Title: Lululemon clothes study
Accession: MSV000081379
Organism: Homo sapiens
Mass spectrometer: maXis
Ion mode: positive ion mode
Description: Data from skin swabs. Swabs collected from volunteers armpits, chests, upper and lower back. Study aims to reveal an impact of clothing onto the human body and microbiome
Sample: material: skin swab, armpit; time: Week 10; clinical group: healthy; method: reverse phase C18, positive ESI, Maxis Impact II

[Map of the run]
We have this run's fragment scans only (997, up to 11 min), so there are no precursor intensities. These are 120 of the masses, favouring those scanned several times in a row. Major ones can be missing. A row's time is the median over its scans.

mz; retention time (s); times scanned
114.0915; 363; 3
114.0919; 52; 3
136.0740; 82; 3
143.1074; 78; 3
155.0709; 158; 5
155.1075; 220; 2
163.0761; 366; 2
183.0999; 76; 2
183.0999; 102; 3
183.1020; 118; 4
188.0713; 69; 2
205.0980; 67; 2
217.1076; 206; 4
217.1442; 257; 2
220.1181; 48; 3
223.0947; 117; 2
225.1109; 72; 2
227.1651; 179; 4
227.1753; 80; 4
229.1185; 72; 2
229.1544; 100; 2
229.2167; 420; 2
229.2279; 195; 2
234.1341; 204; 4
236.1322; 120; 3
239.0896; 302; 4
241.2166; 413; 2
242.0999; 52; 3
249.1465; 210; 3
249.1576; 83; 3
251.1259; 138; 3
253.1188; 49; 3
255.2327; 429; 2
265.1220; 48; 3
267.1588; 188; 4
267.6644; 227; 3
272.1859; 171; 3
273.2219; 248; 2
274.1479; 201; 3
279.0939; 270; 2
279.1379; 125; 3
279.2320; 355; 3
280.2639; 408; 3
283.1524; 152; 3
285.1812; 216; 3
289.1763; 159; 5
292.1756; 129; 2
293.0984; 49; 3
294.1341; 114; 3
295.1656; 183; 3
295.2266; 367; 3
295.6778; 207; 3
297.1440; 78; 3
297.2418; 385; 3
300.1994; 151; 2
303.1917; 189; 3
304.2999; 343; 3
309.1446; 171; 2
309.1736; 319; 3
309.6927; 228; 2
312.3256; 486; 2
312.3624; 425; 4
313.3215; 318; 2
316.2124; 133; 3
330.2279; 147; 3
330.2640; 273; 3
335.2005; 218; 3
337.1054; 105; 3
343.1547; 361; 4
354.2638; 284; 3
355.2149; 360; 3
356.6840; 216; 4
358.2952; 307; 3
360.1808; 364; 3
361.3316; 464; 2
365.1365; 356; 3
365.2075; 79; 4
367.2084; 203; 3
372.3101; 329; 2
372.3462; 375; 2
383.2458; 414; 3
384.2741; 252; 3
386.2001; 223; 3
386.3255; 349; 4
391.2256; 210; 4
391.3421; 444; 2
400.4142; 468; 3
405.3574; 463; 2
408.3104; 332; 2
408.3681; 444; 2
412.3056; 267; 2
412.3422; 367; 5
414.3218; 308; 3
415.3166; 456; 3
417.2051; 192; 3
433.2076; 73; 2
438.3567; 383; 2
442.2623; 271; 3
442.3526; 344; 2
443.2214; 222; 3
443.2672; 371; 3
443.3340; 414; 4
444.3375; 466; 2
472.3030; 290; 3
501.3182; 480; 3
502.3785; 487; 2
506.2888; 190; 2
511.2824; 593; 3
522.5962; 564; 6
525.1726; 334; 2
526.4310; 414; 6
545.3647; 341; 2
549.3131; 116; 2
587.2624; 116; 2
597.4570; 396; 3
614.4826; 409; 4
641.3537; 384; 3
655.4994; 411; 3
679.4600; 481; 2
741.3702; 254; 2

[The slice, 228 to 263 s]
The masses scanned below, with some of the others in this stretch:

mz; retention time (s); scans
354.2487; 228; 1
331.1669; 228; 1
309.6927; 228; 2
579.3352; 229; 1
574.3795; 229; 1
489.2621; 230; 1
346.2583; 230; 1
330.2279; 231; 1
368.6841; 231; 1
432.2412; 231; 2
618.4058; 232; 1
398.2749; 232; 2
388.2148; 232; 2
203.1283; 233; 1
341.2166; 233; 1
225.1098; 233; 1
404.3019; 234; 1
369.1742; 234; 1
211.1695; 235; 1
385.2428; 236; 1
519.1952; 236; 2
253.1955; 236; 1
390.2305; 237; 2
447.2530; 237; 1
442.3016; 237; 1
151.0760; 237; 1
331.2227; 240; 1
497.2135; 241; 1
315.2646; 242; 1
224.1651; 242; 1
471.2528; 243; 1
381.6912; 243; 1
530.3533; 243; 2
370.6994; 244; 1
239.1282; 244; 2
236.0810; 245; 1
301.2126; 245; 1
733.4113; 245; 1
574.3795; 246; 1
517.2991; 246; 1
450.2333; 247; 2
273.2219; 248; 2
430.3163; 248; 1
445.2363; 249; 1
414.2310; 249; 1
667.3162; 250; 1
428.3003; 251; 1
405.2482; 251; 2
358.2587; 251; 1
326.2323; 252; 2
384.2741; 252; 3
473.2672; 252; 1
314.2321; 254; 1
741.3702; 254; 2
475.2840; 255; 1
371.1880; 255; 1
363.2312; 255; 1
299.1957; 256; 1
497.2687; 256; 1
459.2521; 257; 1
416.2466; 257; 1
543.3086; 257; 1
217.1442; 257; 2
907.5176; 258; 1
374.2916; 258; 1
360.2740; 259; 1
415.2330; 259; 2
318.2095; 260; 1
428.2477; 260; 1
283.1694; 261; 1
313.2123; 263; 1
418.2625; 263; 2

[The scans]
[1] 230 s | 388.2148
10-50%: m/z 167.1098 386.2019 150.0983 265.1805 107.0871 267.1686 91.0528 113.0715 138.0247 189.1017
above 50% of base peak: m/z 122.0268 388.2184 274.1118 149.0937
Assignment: Best ion formula, uncertain: C19H34NO5S+. A better scan would help confirm this.

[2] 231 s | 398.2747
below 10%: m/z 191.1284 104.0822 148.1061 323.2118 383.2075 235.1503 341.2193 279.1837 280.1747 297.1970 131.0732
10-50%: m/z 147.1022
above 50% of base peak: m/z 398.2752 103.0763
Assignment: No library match. Formula candidates: C18H40NO8+ 0.24.

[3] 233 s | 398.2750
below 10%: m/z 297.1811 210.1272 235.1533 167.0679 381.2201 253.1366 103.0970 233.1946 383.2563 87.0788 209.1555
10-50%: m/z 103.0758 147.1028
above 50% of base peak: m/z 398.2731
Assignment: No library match. No confident formula. Low-mass fragments fit 103.0970 C3H11N4+.

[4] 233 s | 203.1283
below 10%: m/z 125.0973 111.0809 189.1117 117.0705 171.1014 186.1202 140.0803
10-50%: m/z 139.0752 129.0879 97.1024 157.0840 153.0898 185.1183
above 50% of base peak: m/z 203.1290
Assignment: C10H19O4+; most likely C10H18O4 as [M+H]+. No structure assigned. A better scan would help confirm this.
Structure candidates for C10H18O4 [M+H]+, most likely first: COC(=O)CCCCCCCC(=O)O 0.44 | Sebacic acid, O=C(O)CCCCCCCCC(=O)O 0.17 | none of these 0.39

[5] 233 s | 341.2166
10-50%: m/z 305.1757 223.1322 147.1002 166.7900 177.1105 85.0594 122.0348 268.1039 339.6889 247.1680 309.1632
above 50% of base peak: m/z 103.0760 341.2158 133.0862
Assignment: Best ion formula, uncertain: C15H33O8+. This spectrum alone may not be enough to confirm it. Some main peaks are unassigned, so the spectrum may be mixed.

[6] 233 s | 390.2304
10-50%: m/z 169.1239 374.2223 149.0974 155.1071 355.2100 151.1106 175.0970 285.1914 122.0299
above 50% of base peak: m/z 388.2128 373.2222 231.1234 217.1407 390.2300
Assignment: Best ion formula, uncertain: C19H36NO5S+. A better scan would help confirm this.

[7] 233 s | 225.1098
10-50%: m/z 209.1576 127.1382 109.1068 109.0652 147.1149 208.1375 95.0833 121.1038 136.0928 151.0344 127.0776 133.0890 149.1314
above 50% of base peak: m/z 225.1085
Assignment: Comes out with scan 4, and together they fit one molecule, C10H18O4, as [M+H]+ there and [M+Na]+ here. That would make the ion C10H18NaO4+.

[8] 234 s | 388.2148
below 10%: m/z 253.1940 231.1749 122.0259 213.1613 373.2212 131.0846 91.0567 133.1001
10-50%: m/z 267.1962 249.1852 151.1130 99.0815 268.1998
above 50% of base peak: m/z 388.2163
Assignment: Peaks explained: 267.1962 C16H27O3+, 249.1852 C16H25O2+, 231.1749 C16H23O+, 151.1130 C10H15O+, 122.0259 C3H8NO2S+, 99.0815 C6H11O+. C19H34NO5S+; most likely C19H33NO5S as [M+H]+. No structure assigned.

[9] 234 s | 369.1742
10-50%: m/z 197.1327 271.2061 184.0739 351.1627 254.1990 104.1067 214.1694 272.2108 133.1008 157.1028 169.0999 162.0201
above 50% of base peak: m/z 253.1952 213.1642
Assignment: The ion is C19H29O5S+. A better scan would help confirm this.

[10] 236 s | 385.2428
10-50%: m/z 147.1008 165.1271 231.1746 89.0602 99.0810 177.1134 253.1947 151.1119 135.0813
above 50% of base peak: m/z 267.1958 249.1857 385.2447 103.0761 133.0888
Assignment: C17H37O9+; most likely C17H36O9 as [M+H]+. No structure assigned. A better scan would help confirm this.
Structure candidates for C17H36O9 [M+H]+, most likely first: COCCOCCOCCOCCOCCOCCOCCOCCO 0.30 | none of these 0.70

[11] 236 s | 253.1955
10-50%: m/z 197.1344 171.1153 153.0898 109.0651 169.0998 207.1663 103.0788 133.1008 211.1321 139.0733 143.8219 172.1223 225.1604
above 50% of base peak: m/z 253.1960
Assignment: The ion is C19H25+. Another ion of the same compound would help confirm this.

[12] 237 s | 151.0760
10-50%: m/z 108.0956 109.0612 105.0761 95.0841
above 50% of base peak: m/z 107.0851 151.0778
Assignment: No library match. Formula candidates: C9H11O2+ 0.37.

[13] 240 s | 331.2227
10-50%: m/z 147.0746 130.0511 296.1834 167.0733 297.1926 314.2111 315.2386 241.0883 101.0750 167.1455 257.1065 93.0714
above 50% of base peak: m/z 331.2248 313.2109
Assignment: C16H31N2O5+; most likely C16H30N2O5 as [M+H]+. No structure assigned. Class: Carboxylic acids and derivatives. A better scan would help confirm this.

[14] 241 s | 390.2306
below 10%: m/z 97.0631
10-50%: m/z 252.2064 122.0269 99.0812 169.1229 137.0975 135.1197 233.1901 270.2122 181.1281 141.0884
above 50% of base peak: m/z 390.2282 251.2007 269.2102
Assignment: Best ion formula, uncertain: C19H36NO5S+.

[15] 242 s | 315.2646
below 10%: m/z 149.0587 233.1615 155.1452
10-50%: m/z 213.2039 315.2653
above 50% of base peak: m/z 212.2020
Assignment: Tentatively 2-[3-(decanoylamino)propyl-dimethylazaniumyl]acetate, CCCCCCCCCC(=O)NCCC[N+](C)(C)CC(=O)[O-] (C17H34N2O3, [M+H]+). A better scan would help confirm this.
Structure candidates for C17H34N2O3 [M+H]+, most likely first: 2-[3-(decanoylamino)propyl-dimethylazaniumyl]acetate, CCCCCCCCCC(=O)NCCC[N+](C)(C)CC(=O)[O-] 0.62 | none of these 0.38

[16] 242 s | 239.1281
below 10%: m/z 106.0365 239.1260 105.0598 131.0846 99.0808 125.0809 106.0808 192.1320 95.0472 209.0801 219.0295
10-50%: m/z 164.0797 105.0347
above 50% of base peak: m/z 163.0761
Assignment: C13H19O4+; most likely C13H18O4 as [M+H]+. No structure assigned. Class: Benzene and substituted derivatives. A better scan would help confirm this.
Structure candidates for C13H18O4 [M+H]+, most likely first: 1-(2-hydroxypropoxy)propan-2-yl benzoate, CC(O)COCC(C)OC(=O)c1ccccc1 0.17 | 1-(1-hydroxypropan-2-yloxy)propan-2-yl benzoate, CC(CO)OCC(C)OC(=O)c1ccccc1 0.08 | 2-(2-hydroxypropoxy)propyl benzoate, CC(O)COC(C)COC(=O)c1ccccc1 0.08 | 3-(3-hydroxypropoxy)propyl benzoate, O=C(OCCCOCCCO)c1ccccc1 0.05 | 2-(1-hydroxypropan-2-yloxy)propyl benzoate, CC(CO)OC(C)COC(=O)c1ccccc1 0.04 | none of these 0.58

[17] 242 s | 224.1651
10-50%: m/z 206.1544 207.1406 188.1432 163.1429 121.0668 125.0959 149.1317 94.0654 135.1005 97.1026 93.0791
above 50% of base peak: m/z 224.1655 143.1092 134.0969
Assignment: The ion is C13H22NO2+. A better scan would help confirm this.

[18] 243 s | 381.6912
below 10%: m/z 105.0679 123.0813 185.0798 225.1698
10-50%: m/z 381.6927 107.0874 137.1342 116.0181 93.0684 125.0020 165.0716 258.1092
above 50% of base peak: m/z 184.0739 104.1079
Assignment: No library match. No confident formula. Low-mass fragments fit 137.1342 C10H17+, 107.0874 C8H11+, 104.1079 C5H14NO+.

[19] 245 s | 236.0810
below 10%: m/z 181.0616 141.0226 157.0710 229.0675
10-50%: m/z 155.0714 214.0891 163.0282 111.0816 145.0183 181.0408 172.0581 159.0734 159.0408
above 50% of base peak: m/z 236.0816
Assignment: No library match. No confident formula. Losses from the precursor: C3H9NO2 to 145.0183.

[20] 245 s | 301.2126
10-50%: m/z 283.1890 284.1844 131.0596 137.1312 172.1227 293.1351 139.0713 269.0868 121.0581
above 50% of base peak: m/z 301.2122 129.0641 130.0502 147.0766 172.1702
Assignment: [M+H]+ of C15H28N2O4; probably Gln-C10:0, CCCCCCCCCC(=O)NC(CCC(N)=O)C(=O)O or a near isomer.
Structure candidates for C15H28N2O4 [M+H]+, most likely first: Gln-C10:0, CCCCCCCCCC(=O)NC(CCC(N)=O)C(=O)O 0.22 | none of these 0.78

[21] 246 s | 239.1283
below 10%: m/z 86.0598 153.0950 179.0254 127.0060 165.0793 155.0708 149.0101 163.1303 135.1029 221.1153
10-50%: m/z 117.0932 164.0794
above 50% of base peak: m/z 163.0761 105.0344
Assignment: C13H19O4+; most likely C13H18O4 as [M+H]+. No structure assigned. A better scan would help confirm this.
Structure candidates for C13H18O4 [M+H]+, most likely first: 1-(2-hydroxypropoxy)propan-2-yl benzoate, CC(O)COCC(C)OC(=O)c1ccccc1 0.17 | 1-(1-hydroxypropan-2-yloxy)propan-2-yl benzoate, CC(CO)OCC(C)OC(=O)c1ccccc1 0.04 | none of these 0.79

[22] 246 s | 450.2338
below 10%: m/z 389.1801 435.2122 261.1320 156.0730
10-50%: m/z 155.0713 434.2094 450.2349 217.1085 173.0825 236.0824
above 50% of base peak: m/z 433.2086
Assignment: Likely 1,4,7,14,17,20-hexaoxacyclohexacosane-8,13,21,26-tetrone, O=C1CCCCC(=O)OCCOCCOC(=O)CCCCC(=O)OCCOCCO1 (C20H32O10, [M+NH4]+). Class: Carboxylic acids and derivatives.
Structure candidates for C20H32O10 [M+NH4]+, most likely first: 1,4,7,14,17,20-hexaoxacyclohexacosane-8,13,21,26-tetrone, O=C1CCCCC(=O)OCCOCCOC(=O)CCCCC(=O)OCCOCCO1 0.72 | none of these 0.28

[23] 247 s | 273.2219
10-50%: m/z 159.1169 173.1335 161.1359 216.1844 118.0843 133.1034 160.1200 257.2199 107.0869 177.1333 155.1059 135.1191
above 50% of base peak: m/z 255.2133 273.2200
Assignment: Assigned ions: 255.2133 C19H27+, 173.1335 C13H17+, 159.1169 C12H15+, 107.0869 C8H11+. The ion is C19H29O+.

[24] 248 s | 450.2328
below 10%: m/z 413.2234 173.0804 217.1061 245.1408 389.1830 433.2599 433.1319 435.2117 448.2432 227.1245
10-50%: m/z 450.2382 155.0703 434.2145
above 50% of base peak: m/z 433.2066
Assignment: C20H36NO10+; most likely C20H32O10 as [M+NH4]+. No structure assigned. Class: Carboxylic acids and derivatives. A better scan would help confirm this.
Structure candidates for C20H32O10 [M+NH4]+, most likely first: 1,4,7,14,17,20-hexaoxacyclohexacosane-8,13,21,26-tetrone, O=C1CCCCC(=O)OCCOCCOC(=O)CCCCC(=O)OCCOCCO1 0.45 | none of these 0.55

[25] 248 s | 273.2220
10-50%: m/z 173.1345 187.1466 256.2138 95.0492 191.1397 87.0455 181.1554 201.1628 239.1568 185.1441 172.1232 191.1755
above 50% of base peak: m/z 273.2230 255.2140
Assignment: Best ion formula, uncertain: C19H29O+. Some main peaks are unassigned, so the spectrum may be mixed.

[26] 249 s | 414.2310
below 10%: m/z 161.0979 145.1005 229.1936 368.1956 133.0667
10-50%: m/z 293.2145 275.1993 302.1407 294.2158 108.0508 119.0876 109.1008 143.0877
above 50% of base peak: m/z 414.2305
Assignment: Best ion formula, uncertain: C21H36NO5S+.

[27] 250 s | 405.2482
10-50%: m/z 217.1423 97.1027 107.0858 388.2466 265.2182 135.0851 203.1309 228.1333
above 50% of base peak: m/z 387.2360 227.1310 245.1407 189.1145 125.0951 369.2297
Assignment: Best ion formula, uncertain: C20H37O8+.

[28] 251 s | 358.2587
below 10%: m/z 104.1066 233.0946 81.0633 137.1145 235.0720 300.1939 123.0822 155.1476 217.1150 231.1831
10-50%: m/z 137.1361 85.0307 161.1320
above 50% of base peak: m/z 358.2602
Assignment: Best ion formula, uncertain: C19H36NO5+. A better scan would help confirm this.

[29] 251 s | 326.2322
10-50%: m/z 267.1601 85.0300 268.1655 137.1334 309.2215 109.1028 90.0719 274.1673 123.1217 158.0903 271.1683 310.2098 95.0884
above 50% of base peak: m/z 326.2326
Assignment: Fragment formulas: 267.1601 C15H23O4+, 137.1334 C10H17+, 109.1028 C8H13+, 85.0300 C4H5O2+. Best ion formula, uncertain: C18H32NO4+.

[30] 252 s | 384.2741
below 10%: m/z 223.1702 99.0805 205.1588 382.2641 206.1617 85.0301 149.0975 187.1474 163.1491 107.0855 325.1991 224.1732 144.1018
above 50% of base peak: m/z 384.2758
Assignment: Best ion formula, uncertain: C21H38NO5+.

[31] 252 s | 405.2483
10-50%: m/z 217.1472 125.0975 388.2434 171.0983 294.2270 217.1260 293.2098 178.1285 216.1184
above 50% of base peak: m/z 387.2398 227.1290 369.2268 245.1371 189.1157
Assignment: The ion is C20H37O8+. A better scan would help confirm this.

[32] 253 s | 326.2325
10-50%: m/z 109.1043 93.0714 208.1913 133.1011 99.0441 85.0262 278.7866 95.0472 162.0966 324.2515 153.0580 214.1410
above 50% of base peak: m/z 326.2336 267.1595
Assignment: Best ion formula, uncertain: C18H32NO4+. A better scan would help confirm this.

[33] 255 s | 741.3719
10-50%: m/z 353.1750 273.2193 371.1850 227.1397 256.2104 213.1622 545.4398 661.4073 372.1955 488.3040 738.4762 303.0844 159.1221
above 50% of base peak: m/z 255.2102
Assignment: Best ion formula, uncertain: C38H61O10S2+. Another ion of the same compound would help confirm this.

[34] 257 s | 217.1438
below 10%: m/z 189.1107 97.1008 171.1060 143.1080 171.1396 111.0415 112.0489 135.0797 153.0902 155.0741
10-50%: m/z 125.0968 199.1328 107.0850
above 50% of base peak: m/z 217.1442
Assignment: Assigned product ions: 199.1328 C11H19O3+, 125.0968 C8H13O+. The ion is C11H21O4+.

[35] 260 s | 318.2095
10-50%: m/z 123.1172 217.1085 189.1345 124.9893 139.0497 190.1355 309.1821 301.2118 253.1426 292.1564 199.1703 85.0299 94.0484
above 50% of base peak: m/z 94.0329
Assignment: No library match. Formula candidates: C16H32NO3S+ 0.21. Low-mass fragments fit 85.0299 C4H5O2+.

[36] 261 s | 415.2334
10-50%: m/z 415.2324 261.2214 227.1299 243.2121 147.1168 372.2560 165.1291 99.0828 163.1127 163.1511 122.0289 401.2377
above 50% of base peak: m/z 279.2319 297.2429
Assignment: Best ion formula, uncertain: C21H35O8+. A better scan would help confirm this.

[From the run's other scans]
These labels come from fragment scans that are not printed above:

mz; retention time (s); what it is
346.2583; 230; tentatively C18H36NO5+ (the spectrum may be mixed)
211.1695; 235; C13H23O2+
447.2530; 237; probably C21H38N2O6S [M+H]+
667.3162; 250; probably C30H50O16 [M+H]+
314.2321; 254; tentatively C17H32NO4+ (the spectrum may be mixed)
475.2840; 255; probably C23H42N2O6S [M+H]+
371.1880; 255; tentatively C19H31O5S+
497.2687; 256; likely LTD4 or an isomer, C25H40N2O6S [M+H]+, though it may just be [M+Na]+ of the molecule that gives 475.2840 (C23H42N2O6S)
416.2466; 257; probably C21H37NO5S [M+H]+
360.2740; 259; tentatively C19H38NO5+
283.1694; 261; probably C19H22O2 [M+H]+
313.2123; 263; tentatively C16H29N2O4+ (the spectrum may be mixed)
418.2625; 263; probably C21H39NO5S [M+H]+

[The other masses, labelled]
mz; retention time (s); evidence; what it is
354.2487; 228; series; probably an ethoxylated polymer, one of a series with steps of C2H4O
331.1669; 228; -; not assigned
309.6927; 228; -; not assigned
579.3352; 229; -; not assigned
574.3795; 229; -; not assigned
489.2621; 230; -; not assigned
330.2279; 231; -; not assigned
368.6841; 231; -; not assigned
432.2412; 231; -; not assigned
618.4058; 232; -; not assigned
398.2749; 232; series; probably an ethoxylated polymer, one of a series with steps of C2H4O
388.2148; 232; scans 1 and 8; probably C19H33NO5S [M+H]+
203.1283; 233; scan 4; probably C10H18O4 [M+H]+
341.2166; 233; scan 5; tentatively C15H33O8+ (the spectrum may be mixed)
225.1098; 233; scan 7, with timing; probably [M+Na]+ of the molecule that gives 203.1283 (C10H18O4)
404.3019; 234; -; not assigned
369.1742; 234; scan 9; probably C19H29O5S+
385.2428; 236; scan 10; probably C17H36O9 [M+H]+
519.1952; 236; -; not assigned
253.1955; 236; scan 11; probably C19H25+
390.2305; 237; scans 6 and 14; tentatively C19H36NO5S+
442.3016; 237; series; probably an ethoxylated polymer, one of a series with steps of C2H4O
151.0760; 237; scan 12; not assigned
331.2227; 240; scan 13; probably C16H30N2O5 [M+H]+
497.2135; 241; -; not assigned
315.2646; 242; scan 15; tentatively 2-[3-(decanoylamino)propyl-dimethylazaniumyl]acetate, C17H34N2O3 [M+H]+, usually a lab contaminant
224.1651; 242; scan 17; probably C13H22NO2+
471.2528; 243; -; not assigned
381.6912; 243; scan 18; not assigned
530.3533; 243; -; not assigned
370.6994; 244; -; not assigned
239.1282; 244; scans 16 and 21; probably C13H18O4 [M+H]+
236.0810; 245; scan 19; not assigned
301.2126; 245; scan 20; likely Gln-C10:0 or an isomer, C15H28N2O4 [M+H]+
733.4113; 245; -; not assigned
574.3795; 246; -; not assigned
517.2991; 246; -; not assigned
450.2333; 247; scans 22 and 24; likely 1,4,7,14,17,20-hexaoxacyclohexacosane-8,13,21,26-tetrone, C20H32O10 [M+NH4]+, usually a lab contaminant
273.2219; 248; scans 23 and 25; probably C19H29O+
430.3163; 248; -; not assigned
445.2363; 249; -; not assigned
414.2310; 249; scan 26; tentatively C21H36NO5S+
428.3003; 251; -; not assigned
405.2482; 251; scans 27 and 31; tentatively C20H37O8+
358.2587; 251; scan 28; tentatively C19H36NO5+
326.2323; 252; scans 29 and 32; tentatively C18H32NO4+
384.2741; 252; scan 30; tentatively C21H38NO5+
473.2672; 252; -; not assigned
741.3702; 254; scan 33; tentatively C38H61O10S2+
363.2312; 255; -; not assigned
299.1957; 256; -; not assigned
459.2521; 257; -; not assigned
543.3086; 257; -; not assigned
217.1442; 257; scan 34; C11H21O4+
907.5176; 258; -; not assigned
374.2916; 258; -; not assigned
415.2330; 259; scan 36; tentatively C21H35O8+
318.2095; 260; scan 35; not assigned
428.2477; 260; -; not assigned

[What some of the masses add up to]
- At 233 s, 2 masses probably come from one molecule, C10H18O4: 203.1283 [M+H]+ and 225.1098 [M+Na]+.